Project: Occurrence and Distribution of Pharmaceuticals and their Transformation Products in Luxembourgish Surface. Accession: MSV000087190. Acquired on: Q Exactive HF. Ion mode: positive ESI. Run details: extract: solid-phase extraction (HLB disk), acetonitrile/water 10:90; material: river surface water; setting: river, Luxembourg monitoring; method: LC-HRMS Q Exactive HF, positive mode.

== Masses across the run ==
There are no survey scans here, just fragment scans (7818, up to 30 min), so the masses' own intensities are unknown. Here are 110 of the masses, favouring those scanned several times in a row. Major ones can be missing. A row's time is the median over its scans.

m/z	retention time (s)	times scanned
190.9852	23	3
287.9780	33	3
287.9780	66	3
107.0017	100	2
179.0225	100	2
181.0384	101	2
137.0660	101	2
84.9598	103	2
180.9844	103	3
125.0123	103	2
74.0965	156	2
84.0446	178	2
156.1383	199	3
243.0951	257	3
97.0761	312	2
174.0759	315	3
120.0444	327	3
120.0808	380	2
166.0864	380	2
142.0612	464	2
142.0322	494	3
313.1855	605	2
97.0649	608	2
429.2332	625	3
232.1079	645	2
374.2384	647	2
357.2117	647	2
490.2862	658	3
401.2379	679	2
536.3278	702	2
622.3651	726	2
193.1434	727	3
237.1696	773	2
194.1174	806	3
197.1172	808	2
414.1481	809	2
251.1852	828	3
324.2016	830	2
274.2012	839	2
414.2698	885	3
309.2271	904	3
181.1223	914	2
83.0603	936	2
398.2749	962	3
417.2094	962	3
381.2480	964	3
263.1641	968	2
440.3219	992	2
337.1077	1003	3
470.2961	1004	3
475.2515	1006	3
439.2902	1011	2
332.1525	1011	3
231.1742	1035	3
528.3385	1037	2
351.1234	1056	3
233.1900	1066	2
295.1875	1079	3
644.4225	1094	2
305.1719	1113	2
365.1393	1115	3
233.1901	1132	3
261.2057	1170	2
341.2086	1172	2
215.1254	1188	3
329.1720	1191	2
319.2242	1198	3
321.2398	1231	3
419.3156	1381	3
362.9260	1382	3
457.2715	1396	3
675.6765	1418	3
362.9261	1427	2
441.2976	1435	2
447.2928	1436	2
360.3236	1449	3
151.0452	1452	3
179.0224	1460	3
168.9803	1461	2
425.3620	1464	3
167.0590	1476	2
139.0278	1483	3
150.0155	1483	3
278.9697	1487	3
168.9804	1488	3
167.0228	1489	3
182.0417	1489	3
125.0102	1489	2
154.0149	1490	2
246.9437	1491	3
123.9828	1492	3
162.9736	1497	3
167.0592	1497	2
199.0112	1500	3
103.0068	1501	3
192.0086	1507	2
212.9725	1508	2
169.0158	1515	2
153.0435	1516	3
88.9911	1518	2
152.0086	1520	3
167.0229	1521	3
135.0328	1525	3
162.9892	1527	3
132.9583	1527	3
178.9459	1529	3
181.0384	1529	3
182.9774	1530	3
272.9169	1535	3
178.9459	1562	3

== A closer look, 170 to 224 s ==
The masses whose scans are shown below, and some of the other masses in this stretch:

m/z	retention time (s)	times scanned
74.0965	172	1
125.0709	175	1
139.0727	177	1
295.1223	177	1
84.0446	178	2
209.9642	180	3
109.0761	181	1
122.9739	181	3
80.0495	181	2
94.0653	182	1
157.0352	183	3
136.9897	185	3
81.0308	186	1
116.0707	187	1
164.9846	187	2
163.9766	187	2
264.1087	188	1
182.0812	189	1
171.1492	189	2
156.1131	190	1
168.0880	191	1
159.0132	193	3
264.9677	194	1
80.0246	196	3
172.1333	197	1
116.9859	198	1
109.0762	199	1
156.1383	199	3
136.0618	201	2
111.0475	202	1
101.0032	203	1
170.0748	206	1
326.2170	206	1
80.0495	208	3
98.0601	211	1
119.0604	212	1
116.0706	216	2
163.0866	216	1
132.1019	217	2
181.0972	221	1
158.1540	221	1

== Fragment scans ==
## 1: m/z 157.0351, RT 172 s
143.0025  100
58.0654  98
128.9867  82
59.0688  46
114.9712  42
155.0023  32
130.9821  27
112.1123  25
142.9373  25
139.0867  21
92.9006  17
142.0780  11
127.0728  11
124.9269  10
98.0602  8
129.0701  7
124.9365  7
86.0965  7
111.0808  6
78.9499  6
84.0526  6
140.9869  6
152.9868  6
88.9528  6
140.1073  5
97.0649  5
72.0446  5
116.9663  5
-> Tentative composition C4H13O2S2+. Another ion of the same compound would help confirm this.

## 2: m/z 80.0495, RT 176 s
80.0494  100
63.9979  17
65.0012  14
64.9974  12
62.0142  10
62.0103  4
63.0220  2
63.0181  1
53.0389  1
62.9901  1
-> Tentative composition C5H6N+.

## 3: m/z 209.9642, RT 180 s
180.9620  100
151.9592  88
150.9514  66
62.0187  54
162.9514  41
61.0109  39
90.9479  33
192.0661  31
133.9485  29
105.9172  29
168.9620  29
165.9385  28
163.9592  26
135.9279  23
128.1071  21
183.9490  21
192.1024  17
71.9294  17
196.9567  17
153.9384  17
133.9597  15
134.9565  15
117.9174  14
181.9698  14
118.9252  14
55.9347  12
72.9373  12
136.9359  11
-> Reads as inorganic or metal-containing ion.

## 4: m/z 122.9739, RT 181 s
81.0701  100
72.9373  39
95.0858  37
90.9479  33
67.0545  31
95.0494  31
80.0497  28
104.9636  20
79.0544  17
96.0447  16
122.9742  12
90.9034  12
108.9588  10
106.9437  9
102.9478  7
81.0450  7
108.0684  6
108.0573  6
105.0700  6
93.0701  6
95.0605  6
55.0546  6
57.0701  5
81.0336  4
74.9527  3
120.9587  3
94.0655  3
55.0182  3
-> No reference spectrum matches. No confident formula. Losses from the precursor: H2O to 104.9636, CH4O to 90.9479.

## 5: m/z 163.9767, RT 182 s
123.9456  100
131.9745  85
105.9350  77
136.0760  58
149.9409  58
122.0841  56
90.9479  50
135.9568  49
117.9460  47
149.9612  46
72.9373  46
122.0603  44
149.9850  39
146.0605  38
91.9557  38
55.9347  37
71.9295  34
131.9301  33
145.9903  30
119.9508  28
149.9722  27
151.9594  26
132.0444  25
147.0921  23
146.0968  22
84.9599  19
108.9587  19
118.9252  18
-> Reads as inorganic or metal-containing ion.

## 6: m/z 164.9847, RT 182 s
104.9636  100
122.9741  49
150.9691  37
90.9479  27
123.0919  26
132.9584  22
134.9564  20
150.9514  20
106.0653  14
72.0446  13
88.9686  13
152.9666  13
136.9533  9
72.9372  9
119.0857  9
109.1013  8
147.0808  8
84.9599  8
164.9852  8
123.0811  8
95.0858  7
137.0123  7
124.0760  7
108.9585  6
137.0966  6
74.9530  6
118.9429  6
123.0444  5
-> Likely iron adduct ion: FeC3H9O4+.

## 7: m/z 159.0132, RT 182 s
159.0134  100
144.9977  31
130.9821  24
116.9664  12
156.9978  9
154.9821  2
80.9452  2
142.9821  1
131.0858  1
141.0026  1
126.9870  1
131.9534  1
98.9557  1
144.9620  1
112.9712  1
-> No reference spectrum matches. No confident formula. Losses from the precursor: C2H4 to 130.9821, C3H6 to 116.9664.

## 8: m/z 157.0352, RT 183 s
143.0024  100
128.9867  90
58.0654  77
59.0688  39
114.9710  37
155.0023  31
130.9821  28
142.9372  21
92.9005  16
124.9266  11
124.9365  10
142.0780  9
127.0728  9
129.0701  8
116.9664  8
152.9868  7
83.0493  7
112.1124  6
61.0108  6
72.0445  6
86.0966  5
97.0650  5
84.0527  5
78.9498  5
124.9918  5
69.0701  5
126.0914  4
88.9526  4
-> Tentative composition C4H13O2S2+. Another ion of the same compound would help confirm this.

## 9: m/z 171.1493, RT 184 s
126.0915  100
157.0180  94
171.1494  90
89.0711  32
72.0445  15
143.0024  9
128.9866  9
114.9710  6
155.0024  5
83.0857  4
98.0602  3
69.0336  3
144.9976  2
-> [M+H]+ of C9H18N2O; a weak lead is 3-Cyclohexyl-1,1-dimethylurea, CN(C)C(=O)NC1CCCCC1 or something close to it.
Candidates for C9H18N2O [M+H]+, with the chance of each: 0.49 3-Cyclohexyl-1,1-dimethylurea, CN(C)C(=O)NC1CCCCC1; 0.51 not listed
Assigned peaks: 72.0445 C3H6NO+ (loss of C6H13N); 89.0711 C3H9N2O+ (loss of C6H10); 126.0915 C7H12NO+ (loss of C2H7N); 171.1494 C9H19N2O+ precursor

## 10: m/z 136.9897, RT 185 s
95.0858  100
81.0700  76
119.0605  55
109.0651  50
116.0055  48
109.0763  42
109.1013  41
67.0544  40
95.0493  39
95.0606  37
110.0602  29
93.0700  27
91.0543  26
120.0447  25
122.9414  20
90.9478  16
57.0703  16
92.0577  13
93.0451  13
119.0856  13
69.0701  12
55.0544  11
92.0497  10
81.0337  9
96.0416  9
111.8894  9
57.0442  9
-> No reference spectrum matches. No confident formula. Losses from the precursor: C2H6O to 90.9478.

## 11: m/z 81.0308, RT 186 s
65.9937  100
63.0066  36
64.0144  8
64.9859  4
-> Tentative composition C3H6NaO+. Another ion of the same compound would help confirm this.

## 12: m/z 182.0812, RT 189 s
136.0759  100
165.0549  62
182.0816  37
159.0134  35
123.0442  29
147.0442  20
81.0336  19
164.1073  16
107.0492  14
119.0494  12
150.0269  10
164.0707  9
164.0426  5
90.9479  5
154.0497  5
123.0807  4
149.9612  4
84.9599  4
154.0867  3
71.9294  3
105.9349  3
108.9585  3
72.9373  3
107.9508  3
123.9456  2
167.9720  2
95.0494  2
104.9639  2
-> Best structure, with high confidence: Tyrosine, NC(Cc1ccc(O)cc1)C(=O)O (C9H11NO3, [M+H]+).
Candidates for C9H11NO3 [M+H]+, with the chance of each: 0.94 Tyrosine, NC(Cc1ccc(O)cc1)C(=O)O; 0.06 not listed
Assigned peaks: 81.0336 C5H5O+; 107.0492 C7H7O+ hydroxybenzyl; 119.0494 C8H7O+ (loss of CH5NO2); 123.0442 C7H7O2+ (loss of C2H5NO); 123.0807 C8H11O+ (loss of CHNO2); 136.0759 C8H10NO+ tyrosine immonium; 147.0442 C9H7O2+ (loss of H2O + NH3); 154.0497 C7H8NO3+ (loss of C2H4); 164.0707 C9H10NO2+ (loss of H2O); 165.0549 C9H9O3+ (loss of NH3); 182.0816 C9H12NO3+ precursor

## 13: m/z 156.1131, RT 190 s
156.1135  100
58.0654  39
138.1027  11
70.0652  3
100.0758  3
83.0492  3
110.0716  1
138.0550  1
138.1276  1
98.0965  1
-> Composition C7H14N3O+; not identified further.
Assigned peaks: 58.0654 C3H8N+ (loss of C4H6N2O); 70.0652 C4H8N+ (loss of C3H6N2O); 83.0492 C5H7O+ (loss of C2H7N3); 100.0758 C5H10NO+ (loss of C2H4N2); 138.1027 C7H12N3+ (loss of H2O); 156.1135 C7H14N3O+ precursor

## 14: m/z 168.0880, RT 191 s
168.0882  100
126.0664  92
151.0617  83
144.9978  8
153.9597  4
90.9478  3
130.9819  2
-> Ion C6H10N5O+, likely [M+H]+ of C6H9N5O; structure open. Class: Diazines.
Assigned peaks: 126.0664 C5H8N3O+ (loss of CH2N2); 151.0617 C6H7N4O+ (loss of NH3); 168.0882 C6H10N5O+ precursor

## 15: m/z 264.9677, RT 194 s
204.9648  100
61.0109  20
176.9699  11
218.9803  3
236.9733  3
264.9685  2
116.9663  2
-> Reads as inorganic or metal-containing ion.

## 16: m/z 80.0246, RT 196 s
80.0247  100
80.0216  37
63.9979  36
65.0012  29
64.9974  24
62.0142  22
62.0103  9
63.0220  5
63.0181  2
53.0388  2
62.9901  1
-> Composition C2H7OS+; not identified further. The selected precursor is its M+1 isotope peak.

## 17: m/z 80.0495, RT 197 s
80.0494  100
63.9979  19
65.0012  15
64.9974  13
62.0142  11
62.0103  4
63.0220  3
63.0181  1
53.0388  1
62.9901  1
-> Tentative composition C5H6N+.

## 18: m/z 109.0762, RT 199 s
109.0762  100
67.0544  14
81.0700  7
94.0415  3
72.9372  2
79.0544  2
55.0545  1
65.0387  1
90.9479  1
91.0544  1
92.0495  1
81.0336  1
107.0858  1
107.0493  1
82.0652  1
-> Ion C6H9N2+, likely [M+H]+ of C6H8N2; structure open.

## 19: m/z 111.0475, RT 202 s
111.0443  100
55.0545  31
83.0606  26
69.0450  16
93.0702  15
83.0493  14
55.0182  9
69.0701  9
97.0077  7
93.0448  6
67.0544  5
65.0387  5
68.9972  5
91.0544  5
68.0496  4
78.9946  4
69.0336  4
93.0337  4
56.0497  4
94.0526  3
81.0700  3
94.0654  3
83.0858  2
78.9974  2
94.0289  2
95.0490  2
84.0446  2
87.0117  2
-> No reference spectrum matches. No confident formula.

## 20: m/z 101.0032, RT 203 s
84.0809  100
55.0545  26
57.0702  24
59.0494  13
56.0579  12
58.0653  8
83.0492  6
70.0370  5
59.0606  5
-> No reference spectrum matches. No confident formula.

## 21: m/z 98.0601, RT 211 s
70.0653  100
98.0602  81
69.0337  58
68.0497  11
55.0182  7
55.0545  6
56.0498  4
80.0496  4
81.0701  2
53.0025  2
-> Composition C5H8NO+; not identified further.
Assigned peaks: 55.0182 C3H3O+ (loss of C2H5N); 55.0545 C4H7+ (loss of HNCO); 56.0498 C3H6N+ (loss of C2H2O); 68.0497 C4H6N+ (loss of CH2O); 69.0337 C4H5O+ (loss of CH3N); 70.0653 C4H8N+ (loss of CO); 98.0602 C5H8NO+ precursor

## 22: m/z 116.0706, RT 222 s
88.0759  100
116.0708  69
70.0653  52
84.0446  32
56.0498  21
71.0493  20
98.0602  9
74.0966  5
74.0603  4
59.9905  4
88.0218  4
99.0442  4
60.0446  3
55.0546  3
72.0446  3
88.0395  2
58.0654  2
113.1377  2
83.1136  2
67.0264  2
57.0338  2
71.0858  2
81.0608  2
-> Level 3: related to the [M+H-H2O]+ ion of 5-aminolevulinic acid, NCC(=O)CCC(=O)O, with +H2 (+2.0157 Da). Ion formula C5H10NO2+. Reads as two more hydrogens (a reduced form). Treat the relationship as a lead only.
Assigned peaks: 55.0546 C4H7+ (loss of CH3NO2); 56.0498 C3H6N+ (loss of C2H4O2); 57.0338 C3H5O+ (loss of C2H5NO); 58.0654 C3H8N+ (loss of C2H2O2); 60.0446 C2H6NO+ (loss of C3H4O); 70.0653 C4H8N+ (loss of CH2O2); 71.0493 C4H7O+ (loss of CH3NO); 72.0446 C3H6NO+ (loss of C2H4O); 74.0603 C3H8NO+ (loss of C2H2O); 84.0446 C4H6NO+ (loss of CH4O); 88.0759 C4H10NO+ (loss of CO); 98.0602 C5H8NO+ (loss of H2O); 99.0442 C5H7O2+ (loss of NH3); 116.0708 C5H10NO2+ precursor

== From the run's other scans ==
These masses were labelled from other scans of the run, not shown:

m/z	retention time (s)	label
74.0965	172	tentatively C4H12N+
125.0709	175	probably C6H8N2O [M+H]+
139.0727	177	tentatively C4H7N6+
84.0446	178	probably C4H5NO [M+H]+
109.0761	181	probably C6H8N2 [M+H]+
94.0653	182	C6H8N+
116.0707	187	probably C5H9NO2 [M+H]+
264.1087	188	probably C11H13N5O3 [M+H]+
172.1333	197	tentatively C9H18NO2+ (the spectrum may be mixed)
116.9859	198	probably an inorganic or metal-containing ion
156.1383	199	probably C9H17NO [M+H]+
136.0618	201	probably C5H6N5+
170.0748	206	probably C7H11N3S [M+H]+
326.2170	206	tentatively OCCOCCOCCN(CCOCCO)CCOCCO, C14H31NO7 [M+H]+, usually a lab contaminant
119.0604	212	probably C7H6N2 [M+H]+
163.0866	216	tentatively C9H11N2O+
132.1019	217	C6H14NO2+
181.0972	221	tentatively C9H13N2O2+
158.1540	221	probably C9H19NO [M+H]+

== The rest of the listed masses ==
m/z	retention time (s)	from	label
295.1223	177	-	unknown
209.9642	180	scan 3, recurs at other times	probably an inorganic or metal-containing ion (perhaps background, or a peak's tail)
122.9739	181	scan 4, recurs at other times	unknown (perhaps background, or a peak's tail)
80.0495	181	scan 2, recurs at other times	tentatively C5H6N+ (perhaps background, or a peak's tail)
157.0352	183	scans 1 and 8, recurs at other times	tentatively C4H13O2S2+ (perhaps background, or a peak's tail)
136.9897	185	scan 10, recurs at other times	unknown (perhaps background, or a peak's tail)
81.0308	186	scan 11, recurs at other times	tentatively C3H6NaO+ (perhaps background, or a peak's tail)
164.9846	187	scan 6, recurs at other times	probably an iron adduct ion (perhaps background, or a peak's tail)
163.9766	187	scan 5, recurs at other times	probably an inorganic or metal-containing ion (perhaps background, or a peak's tail)
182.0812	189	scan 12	Tyrosine, C9H11NO3 [M+H]+
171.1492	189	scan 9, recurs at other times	tentatively 3-Cyclohexyl-1,1-dimethylurea or an isomer, C9H18N2O [M+H]+ (perhaps background, or a peak's tail)
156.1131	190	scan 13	C7H14N3O+
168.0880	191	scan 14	probably C6H9N5O [M+H]+
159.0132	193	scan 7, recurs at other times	unknown (perhaps background, or a peak's tail)
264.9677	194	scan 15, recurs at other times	probably an inorganic or metal-containing ion (perhaps background, or a peak's tail)
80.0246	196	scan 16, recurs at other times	perhaps an isotope peak of C2H7OS+ (perhaps background, or a peak's tail)
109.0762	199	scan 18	probably C6H8N2 [M+H]+
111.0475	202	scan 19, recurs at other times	unknown (perhaps background, or a peak's tail)
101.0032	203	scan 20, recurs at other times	unknown (perhaps background, or a peak's tail)
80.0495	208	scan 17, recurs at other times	tentatively C5H6N+ (perhaps background, or a peak's tail)
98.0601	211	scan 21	C5H8NO+
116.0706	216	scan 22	C5H10NO2+